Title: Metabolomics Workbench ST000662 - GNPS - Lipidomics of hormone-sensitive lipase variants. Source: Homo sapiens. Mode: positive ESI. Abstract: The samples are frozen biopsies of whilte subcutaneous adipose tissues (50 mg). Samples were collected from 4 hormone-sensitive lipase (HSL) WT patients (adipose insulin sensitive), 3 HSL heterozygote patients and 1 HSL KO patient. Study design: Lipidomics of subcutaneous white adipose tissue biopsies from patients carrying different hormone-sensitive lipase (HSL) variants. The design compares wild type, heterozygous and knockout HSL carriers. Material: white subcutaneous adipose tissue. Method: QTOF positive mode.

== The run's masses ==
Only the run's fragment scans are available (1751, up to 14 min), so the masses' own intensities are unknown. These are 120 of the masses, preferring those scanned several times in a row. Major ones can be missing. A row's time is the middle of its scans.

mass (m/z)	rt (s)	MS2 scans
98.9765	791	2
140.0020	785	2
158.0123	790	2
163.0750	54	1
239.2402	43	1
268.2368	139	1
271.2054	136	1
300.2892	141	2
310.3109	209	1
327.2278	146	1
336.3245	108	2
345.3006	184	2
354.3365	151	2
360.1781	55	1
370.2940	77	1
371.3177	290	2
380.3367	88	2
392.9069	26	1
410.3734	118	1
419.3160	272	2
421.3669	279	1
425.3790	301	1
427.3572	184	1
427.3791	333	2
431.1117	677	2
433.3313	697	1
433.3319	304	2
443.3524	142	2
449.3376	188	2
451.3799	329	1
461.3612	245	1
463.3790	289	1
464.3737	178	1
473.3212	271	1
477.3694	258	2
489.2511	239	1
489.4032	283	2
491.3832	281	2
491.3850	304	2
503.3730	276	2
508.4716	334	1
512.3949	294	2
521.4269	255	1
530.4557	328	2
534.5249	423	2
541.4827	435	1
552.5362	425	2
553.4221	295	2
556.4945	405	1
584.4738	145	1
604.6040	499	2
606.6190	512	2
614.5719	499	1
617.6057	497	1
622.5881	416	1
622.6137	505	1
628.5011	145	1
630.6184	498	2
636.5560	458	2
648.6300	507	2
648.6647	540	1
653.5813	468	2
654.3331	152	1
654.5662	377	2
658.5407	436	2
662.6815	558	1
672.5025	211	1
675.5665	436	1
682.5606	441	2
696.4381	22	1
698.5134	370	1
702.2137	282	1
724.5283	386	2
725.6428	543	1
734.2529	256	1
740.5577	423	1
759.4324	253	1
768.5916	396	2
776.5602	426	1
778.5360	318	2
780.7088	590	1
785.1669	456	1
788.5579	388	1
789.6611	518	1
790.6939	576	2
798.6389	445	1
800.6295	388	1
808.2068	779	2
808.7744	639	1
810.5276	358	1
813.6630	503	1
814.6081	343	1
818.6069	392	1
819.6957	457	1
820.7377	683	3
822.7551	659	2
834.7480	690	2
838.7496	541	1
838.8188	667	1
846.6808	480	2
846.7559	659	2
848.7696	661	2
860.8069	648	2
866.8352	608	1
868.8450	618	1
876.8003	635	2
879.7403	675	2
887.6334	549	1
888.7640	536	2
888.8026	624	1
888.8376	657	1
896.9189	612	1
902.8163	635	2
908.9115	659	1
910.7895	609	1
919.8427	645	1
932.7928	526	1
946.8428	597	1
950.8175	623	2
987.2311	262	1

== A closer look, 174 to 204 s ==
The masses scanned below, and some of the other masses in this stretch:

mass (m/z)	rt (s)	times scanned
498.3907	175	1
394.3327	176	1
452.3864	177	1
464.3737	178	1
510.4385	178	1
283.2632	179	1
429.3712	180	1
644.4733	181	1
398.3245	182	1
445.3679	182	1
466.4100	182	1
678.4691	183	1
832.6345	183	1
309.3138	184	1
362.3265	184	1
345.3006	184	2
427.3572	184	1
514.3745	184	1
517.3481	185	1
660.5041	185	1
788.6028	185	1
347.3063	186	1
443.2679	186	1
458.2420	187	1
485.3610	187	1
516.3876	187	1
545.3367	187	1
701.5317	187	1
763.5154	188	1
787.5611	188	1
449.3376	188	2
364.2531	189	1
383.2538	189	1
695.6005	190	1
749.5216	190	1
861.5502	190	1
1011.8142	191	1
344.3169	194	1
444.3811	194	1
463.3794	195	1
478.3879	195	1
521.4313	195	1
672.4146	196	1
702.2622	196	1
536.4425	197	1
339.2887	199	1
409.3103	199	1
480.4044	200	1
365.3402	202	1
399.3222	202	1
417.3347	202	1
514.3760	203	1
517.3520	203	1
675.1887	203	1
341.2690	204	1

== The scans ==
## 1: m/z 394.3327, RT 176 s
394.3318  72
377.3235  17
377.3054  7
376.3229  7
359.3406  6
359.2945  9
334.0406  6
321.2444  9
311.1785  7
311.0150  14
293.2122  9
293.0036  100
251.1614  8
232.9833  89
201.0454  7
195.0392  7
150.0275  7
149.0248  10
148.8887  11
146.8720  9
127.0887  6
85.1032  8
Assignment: Ion formula probably C24H44NO3+. Some main peaks are unassigned, so the spectrum may be mixed.

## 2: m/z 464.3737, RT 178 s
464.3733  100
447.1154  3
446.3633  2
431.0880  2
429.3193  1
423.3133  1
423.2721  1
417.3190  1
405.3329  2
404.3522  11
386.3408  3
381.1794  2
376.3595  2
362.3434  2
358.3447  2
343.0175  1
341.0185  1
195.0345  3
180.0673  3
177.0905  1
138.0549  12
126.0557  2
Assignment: Ion formula C28H50NO4+; adduct and structure open.
Peak formulas, by exact mass:
  126.0557 C6H8NO2+
  138.0549 C7H8NO2+
  177.0905 C11H13O2+
  180.0673 C9H10NO3+
  362.3434 C24H44NO+
  376.3595 C25H46NO+ (C3H4O3 lost)
  386.3408 C26H44NO+ (C2H6O3 lost)
  404.3522 C26H46NO2+ (C2H4O2 lost)
  446.3633 C28H48NO3+ (H2O lost)
  464.3733 precursor

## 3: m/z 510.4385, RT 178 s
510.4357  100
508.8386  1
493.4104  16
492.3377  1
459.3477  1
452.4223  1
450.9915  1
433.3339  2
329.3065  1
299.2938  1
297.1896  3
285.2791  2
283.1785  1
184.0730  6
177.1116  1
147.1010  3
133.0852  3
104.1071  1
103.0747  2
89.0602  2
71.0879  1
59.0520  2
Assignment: Precursor loses NH3 to 493.4104. Fragments with one fitting formula: 104.1071 C5H14NO+, 89.0602 C4H9O2+. Formula: undetermined. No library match.

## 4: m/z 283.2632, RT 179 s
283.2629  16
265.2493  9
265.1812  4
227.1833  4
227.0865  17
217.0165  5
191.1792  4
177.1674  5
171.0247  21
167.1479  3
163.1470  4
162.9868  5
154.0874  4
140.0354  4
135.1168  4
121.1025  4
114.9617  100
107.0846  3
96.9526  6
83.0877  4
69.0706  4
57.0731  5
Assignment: Ion formula C18H35O2+; adduct and structure open. Some main peaks are unassigned, so the spectrum may be mixed.

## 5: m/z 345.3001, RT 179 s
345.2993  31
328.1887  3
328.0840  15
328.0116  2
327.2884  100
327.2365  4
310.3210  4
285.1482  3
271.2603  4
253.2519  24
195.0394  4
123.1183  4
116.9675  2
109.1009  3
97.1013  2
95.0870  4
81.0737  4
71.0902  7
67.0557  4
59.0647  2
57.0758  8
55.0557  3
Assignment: Probably MG 17:0, C20H40O4, as [M+H]+. A better scan would help confirm this.
Peak formulas, by exact mass:
  123.1183 C9H15+
  253.2519 C17H33O+ (C3H8O3 lost)
  327.2884 C20H39O3+ (H2O lost)
  345.2993 precursor

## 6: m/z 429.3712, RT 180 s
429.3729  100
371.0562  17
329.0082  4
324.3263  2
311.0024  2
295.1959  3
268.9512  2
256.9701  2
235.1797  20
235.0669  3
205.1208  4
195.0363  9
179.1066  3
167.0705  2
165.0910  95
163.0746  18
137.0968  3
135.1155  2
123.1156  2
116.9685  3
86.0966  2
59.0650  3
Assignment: Ion formula probably C29H49O2+. A better scan would help confirm this.
Peak formulas, by exact mass:
  163.0746 C10H11O2+
  165.0910 C10H13O2+
  429.3729 precursor

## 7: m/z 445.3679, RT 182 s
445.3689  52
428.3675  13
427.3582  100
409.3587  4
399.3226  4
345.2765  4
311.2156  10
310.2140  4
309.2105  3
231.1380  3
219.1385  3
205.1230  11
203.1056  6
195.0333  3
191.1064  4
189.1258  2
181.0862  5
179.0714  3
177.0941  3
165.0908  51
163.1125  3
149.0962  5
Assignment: Ion formula C29H49O3+; adduct and structure open. Class: Prenol lipids.
Peak formulas, by exact mass:
  149.0962 C10H13O+
  165.0908 C10H13O2+
  181.0862 C10H13O3+
  203.1056 C13H15O2+
  205.1230 C13H17O2+
  427.3582 C29H47O2+ (H2O lost)
  428.3675 C29H48O2+•
  445.3689 precursor

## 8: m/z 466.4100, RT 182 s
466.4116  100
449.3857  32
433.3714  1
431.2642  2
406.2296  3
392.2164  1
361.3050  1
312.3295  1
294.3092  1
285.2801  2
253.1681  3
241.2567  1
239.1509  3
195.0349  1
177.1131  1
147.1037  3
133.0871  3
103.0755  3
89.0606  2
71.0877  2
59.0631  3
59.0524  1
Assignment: [M+NH4]+ of C25H52O6; a weak lead is CCCCCCCCCCCCCCCOCCOCCOCCOCCOCCO or something close to it.
Peak formulas, by exact mass:
  103.0755 C5H11O2+
  239.1509 C10H23O6+
  449.3857 C25H53O6+ (NH3 lost)
  466.4116 precursor

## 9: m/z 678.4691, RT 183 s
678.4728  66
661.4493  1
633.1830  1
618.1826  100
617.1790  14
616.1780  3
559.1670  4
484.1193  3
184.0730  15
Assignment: Ion formula probably C35H69NO9P+. Some main peaks are unassigned, so the spectrum may be mixed.

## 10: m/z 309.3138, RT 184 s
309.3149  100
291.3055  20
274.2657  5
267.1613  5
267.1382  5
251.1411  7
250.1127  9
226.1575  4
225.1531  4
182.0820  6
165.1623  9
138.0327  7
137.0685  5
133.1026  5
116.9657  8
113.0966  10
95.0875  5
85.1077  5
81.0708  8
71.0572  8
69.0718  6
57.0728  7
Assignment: Fragments with one fitting formula: 81.0708 C6H9+. Formula: undetermined. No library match.

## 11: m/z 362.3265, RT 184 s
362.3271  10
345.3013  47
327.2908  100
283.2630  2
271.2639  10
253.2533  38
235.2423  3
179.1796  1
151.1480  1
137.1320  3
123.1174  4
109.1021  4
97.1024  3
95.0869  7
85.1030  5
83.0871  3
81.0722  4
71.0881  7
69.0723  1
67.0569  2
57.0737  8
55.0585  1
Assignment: Appears at about the same time as scan 5, and the two masses fit one molecule, C20H40O4, as [M+H]+ there and [M+NH4]+ here. Probably MG 17:0, C20H40O4, as [M+NH4]+.
Peak formulas, by exact mass:
  95.0869 C7H11+
  109.1021 C8H13+
  253.2533 C17H33O+
  271.2639 C17H35O2+ (C3H9NO2 lost)
  327.2908 C20H39O3+ (H2O + NH3 lost)
  345.3013 C20H41O4+ (NH3 lost)
  362.3271 precursor

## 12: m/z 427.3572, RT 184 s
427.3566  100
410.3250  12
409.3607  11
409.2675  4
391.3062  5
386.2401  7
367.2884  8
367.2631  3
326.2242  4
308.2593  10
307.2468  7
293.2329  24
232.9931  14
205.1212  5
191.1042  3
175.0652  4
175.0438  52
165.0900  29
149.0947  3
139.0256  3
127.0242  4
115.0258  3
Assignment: Ion formula probably C29H47O2+. This ion alone may not settle the call.

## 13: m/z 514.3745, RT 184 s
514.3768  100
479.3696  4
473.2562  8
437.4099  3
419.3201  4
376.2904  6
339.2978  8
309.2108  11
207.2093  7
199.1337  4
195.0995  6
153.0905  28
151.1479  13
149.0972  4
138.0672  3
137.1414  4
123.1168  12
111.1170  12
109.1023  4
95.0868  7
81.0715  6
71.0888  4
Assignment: Ion formula probably C28H52NO7+.
Peak formulas, by exact mass:
  95.0868 C7H11+
  109.1023 C8H13+
  111.1170 C8H15+
  123.1168 C9H15+
  138.0672 C8H10O2+•
  149.0972 C10H13O+
  151.1479 C11H19+
  153.0905 C9H13O2+
  199.1337 C11H19O3+
  514.3768 precursor

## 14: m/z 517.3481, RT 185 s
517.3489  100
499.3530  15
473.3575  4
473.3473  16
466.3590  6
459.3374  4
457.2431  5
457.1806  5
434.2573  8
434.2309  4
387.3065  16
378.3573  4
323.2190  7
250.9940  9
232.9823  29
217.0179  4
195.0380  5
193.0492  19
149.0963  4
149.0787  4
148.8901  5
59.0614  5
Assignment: Precursor loses CO2 to 473.3575. Fragments with one fitting formula: 59.0614 C2H7N2+. Formula: undetermined. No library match.

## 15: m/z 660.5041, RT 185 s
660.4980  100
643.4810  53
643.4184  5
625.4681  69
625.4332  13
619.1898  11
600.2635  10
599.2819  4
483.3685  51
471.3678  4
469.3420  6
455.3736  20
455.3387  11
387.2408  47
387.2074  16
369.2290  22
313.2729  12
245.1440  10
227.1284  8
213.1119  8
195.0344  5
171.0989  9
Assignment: Precursor loses NH3 to 643.4810, H2O + NH3 to 625.4681. Formula: undetermined. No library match.

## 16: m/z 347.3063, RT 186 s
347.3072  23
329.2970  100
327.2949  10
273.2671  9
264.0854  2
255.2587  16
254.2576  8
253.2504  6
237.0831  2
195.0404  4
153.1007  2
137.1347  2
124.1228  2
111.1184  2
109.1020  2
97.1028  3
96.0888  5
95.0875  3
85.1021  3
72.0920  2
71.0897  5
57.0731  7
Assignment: Precursor loses H2O to 329.2970. Candidate ion formulas, none certain: C22H39N2O+, score 0.87. Top candidate: [M+H]+ of C22H38N2O. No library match.

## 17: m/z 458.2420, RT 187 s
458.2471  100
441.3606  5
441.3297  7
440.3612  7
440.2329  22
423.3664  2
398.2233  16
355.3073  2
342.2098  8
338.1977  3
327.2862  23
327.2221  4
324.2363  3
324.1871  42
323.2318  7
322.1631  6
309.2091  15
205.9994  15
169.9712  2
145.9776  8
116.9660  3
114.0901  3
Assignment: Precursor loses H2O to 440.2329, C2H4O2 to 398.2233. Formula: undetermined. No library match.

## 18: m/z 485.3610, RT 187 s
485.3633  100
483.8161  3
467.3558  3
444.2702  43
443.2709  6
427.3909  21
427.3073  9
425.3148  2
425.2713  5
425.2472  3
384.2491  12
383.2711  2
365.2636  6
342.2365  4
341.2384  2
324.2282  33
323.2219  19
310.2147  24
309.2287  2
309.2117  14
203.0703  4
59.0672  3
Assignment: Ion formula probably C29H50NaO4+. This ion alone may not settle the call.

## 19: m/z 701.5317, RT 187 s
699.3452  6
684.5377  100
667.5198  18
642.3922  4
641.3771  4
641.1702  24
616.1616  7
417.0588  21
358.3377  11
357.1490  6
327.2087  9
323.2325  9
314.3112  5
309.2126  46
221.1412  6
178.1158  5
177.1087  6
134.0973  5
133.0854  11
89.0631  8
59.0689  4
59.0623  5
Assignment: Ion formula probably C38H73N2O9+. This ion alone may not settle the call.

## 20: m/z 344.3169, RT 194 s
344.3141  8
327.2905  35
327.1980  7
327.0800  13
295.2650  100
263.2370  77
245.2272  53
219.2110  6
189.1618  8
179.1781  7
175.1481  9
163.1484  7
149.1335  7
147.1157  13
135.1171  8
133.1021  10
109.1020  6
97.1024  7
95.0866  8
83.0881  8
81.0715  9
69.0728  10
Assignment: Ion C20H42NO3+, likely [M+NH4]+ of C20H38O3; structure open.
Peak formulas, by exact mass:
  95.0866 C7H11+
  97.1024 C7H13+
  109.1020 C8H13+
  133.1021 C10H13+
  135.1171 C10H15+
  149.1335 C11H17+
  163.1484 C12H19+
  175.1481 C13H19+
  245.2272 C18H29+
  263.2370 C18H31O+
  295.2650 C19H35O2+
  327.2905 C20H39O3+ (NH3 lost)
  344.3141 precursor

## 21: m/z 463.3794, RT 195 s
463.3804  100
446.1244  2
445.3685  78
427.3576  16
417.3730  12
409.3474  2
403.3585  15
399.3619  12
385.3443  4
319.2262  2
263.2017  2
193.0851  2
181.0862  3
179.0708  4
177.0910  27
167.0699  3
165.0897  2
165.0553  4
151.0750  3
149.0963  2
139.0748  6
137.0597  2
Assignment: Ion C29H51O4+, likely [M+H]+ of C29H50O4; structure open.
Ranked candidates for C29H50O4 [M+H]+:
  0.12 CC1=C(C)C(=O)C2(CCC(C)(O)CCCC(C)CCCC(C)CCCC(C)C)OC2(C)C1=O
  0.11 Alpha-Tocospiro A, CC(=O)C1(O)C(C)=C(C)C(=O)C12CCC(C)(CCCC(C)CCCC(C)CCCC(C)C)O2
  0.11 CC1=C(CCC(C)(O)CCCC(C)CCCC(C)CCCC(C)C)C(=O)C2(C)OC2(C)C1=O
  0.05 CC(=O)C12OC(C)(CCCC(C)CCCC(C)CCCC(C)C)CCC1(O)C(=O)C(C)=C2C
  0.03 CC1=C2CCC(C)(CCCC(C)CCCC(C)CCCC(C)C)OC23OC3(C)C(C)(O)C1=O
  0.58 other
Peak formulas, by exact mass:
  139.0748 C8H11O2+
  151.0750 C9H11O2+
  165.0553 C9H9O3+
  177.0910 C11H13O2+
  179.0708 C10H11O3+
  399.3619 C28H47O+ (CH2O2 + H2O lost)
  403.3585 C27H47O2+ (C2H4O2 lost)
  417.3730 C28H49O2+ (CH2O2 lost)
  427.3576 C29H47O2+ (2 H2O lost)
  445.3685 C29H49O3+ (H2O lost)
  463.3804 precursor

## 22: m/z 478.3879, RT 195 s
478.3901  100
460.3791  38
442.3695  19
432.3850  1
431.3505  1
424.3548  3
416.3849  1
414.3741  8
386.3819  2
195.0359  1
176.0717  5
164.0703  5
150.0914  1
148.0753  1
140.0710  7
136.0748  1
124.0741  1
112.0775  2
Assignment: Ion formula C29H52NO4+; adduct and structure open.
Peak formulas, by exact mass:
  140.0710 C7H10NO2+
  164.0703 C9H10NO2+
  176.0717 C10H10NO2+
  386.3819 C27H48N+ (C2H4O4 lost)
  414.3741 C28H48NO+ (CH2O2 + H2O lost)
  442.3695 C29H48NO2+ (2 H2O lost)
  460.3791 C29H50NO3+ (H2O lost)
  478.3901 precursor

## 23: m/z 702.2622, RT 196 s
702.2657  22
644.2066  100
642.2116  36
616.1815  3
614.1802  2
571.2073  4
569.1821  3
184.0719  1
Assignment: Ion formula probably C38H42Cl2N5O4+. Class: Indoles and derivatives.
Ranked candidates for C38H41Cl2N5O4 [M+H]+:
  0.22 Cc1cc(OCCCc2c3n(c4c(C5C(C)NNC5C)c(Cl)ccc24)CCCN(c2cc(C(=O)O)cc4c2ccn4C)C3=O)cc(C)c1Cl
  0.10 Cc1cc(OCCCc2c3n(c4c(C5C(C)NNC5C)c(Cl)ccc24)CCCN(c2cc(C(=O)O)c4ccn(C)c4c2)C3=O)cc(C)c1Cl
  0.06 Cc1cc(OCCCc2c3n(c4c(C5C(C)NNC5C)c(Cl)ccc24)C(C)CN(c2cc(C(=O)O)c4ccn(C)c4c2)C3=O)cc(C)c1Cl
  0.05 Cc1cc(OCCCc2c3n(c4c(C5C(C)NNC5C)c(Cl)ccc24)C(C)CN(c2cc(C(=O)O)cc4c2ccn4C)C3=O)cc(C)c1Cl
  0.04 Cc1cc(OCCCc2c3n(c4c(C5C(C)NNC5C)c(Cl)ccc24)C(C)CN(c2cn(C)c4cc(C(=O)O)ccc24)C3=O)cc(C)c1Cl
  0.53 other
Peak formulas, by exact mass:
  571.2073 C33H33Cl2N4O+
  644.2066 C36H36Cl2N3O4+ (C2H6N2 lost)
  702.2657 precursor

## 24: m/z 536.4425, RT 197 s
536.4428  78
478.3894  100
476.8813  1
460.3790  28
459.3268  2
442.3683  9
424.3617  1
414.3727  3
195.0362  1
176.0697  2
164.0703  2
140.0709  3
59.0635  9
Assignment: Candidate ion formulas, none certain: C31H58N3O4+, score 0.34. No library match.

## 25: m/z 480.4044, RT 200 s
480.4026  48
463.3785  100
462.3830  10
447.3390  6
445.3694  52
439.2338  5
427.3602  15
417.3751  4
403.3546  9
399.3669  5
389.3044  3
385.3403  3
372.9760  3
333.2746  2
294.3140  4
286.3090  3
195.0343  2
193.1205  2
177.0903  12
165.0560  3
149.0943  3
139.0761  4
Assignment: Ion C29H54NO4+, likely [M+NH4]+ of C29H50O4; structure open.
Ranked candidates for C29H50O4 [M+NH4]+:
  0.16 CC1=C(CCC(C)(O)CCCC(C)CCCC(C)CCCC(C)C)C(=O)C2(C)OC2(C)C1=O
  0.15 Alpha-Tocospiro A, CC(=O)C1(O)C(C)=C(C)C(=O)C12CCC(C)(CCCC(C)CCCC(C)CCCC(C)C)O2
  0.10 CC1=C(C)C(=O)C2(CCC(C)(O)CCCC(C)CCCC(C)CCCC(C)C)OC2(C)C1=O
  0.07 CC1=C2CCC(C)(CCCC(C)CCCC(C)CCCC(C)C)OC23OC3(C)C(C)(O)C1=O
  0.05 CC(=O)C12OC(C)(CCCC(C)CCCC(C)CCCC(C)C)CCC1(O)C(=O)C(C)=C2C
  0.47 other
Peak formulas, by exact mass:
  177.0903 C11H13O2+
  417.3751 C28H49O2+ (CH5NO2 lost)
  427.3602 C29H47O2+ (2 H2O + NH3 lost)
  445.3694 C29H49O3+ (H2O + NH3 lost)
  463.3785 C29H51O4+ (NH3 lost)
  480.4026 precursor

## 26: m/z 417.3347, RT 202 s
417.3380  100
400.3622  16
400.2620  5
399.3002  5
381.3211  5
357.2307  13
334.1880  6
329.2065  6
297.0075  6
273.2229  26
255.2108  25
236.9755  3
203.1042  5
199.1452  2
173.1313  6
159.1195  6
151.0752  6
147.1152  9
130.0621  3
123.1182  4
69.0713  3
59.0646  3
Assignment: Ion C27H45O3+, likely [M+H]+ of C27H44O3; structure open.

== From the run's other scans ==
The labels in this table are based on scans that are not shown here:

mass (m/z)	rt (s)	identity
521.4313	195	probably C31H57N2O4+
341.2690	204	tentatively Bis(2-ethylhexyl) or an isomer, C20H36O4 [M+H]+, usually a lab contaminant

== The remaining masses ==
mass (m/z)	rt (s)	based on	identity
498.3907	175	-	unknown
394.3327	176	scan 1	tentatively C24H44NO3+ (the spectrum may be mixed)
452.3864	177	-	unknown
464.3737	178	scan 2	C28H50NO4+
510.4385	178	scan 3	unknown
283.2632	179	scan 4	probably C18H35O2+ (the spectrum may be mixed)
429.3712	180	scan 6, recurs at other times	tentatively C29H49O2+ (perhaps background, or a peak's tail)
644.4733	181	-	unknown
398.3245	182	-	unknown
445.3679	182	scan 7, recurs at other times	C29H49O3+ (perhaps background, or a peak's tail)
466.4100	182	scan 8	tentatively CCCCCCCCCCCCCCCOCCOCCOCCOCCOCCO or an isomer, C25H52O6 [M+NH4]+, usually a lab contaminant
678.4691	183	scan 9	tentatively C35H69NO9P+ (the spectrum may be mixed)
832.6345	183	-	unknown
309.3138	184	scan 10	unknown
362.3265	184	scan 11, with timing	probably [M+NH4]+ of the molecule that gives 345.3006 (likely MG 17:0)
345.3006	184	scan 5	likely MG 17:0, C20H40O4 [M+H]+
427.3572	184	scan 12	tentatively C29H47O2+
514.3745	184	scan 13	tentatively C28H52NO7+
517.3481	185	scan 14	unknown
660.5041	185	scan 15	unknown
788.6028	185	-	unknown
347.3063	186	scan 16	unknown
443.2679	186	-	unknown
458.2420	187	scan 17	unknown
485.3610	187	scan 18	tentatively C29H50NaO4+
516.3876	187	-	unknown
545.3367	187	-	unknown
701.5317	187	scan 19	tentatively C38H73N2O9+
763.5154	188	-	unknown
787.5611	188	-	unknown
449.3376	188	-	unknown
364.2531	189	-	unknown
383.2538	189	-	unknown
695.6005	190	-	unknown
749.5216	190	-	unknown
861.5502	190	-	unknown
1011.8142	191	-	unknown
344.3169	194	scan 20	probably C20H38O3 [M+NH4]+
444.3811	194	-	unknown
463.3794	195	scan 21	probably C29H50O4 [M+H]+
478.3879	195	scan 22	C29H52NO4+
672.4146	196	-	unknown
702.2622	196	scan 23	tentatively C38H42Cl2N5O4+
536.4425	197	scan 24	unknown
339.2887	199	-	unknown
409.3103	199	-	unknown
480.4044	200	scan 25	probably C29H50O4 [M+NH4]+
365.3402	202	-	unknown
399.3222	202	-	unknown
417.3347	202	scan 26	probably C27H44O3 [M+H]+
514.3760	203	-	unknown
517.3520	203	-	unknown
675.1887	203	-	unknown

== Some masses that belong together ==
- At 184 s, 2 masses probably come from one molecule, likely MG 17:0 (C20H40O4): 345.3006 [M+H]+ and 362.3265 [M+NH4]+.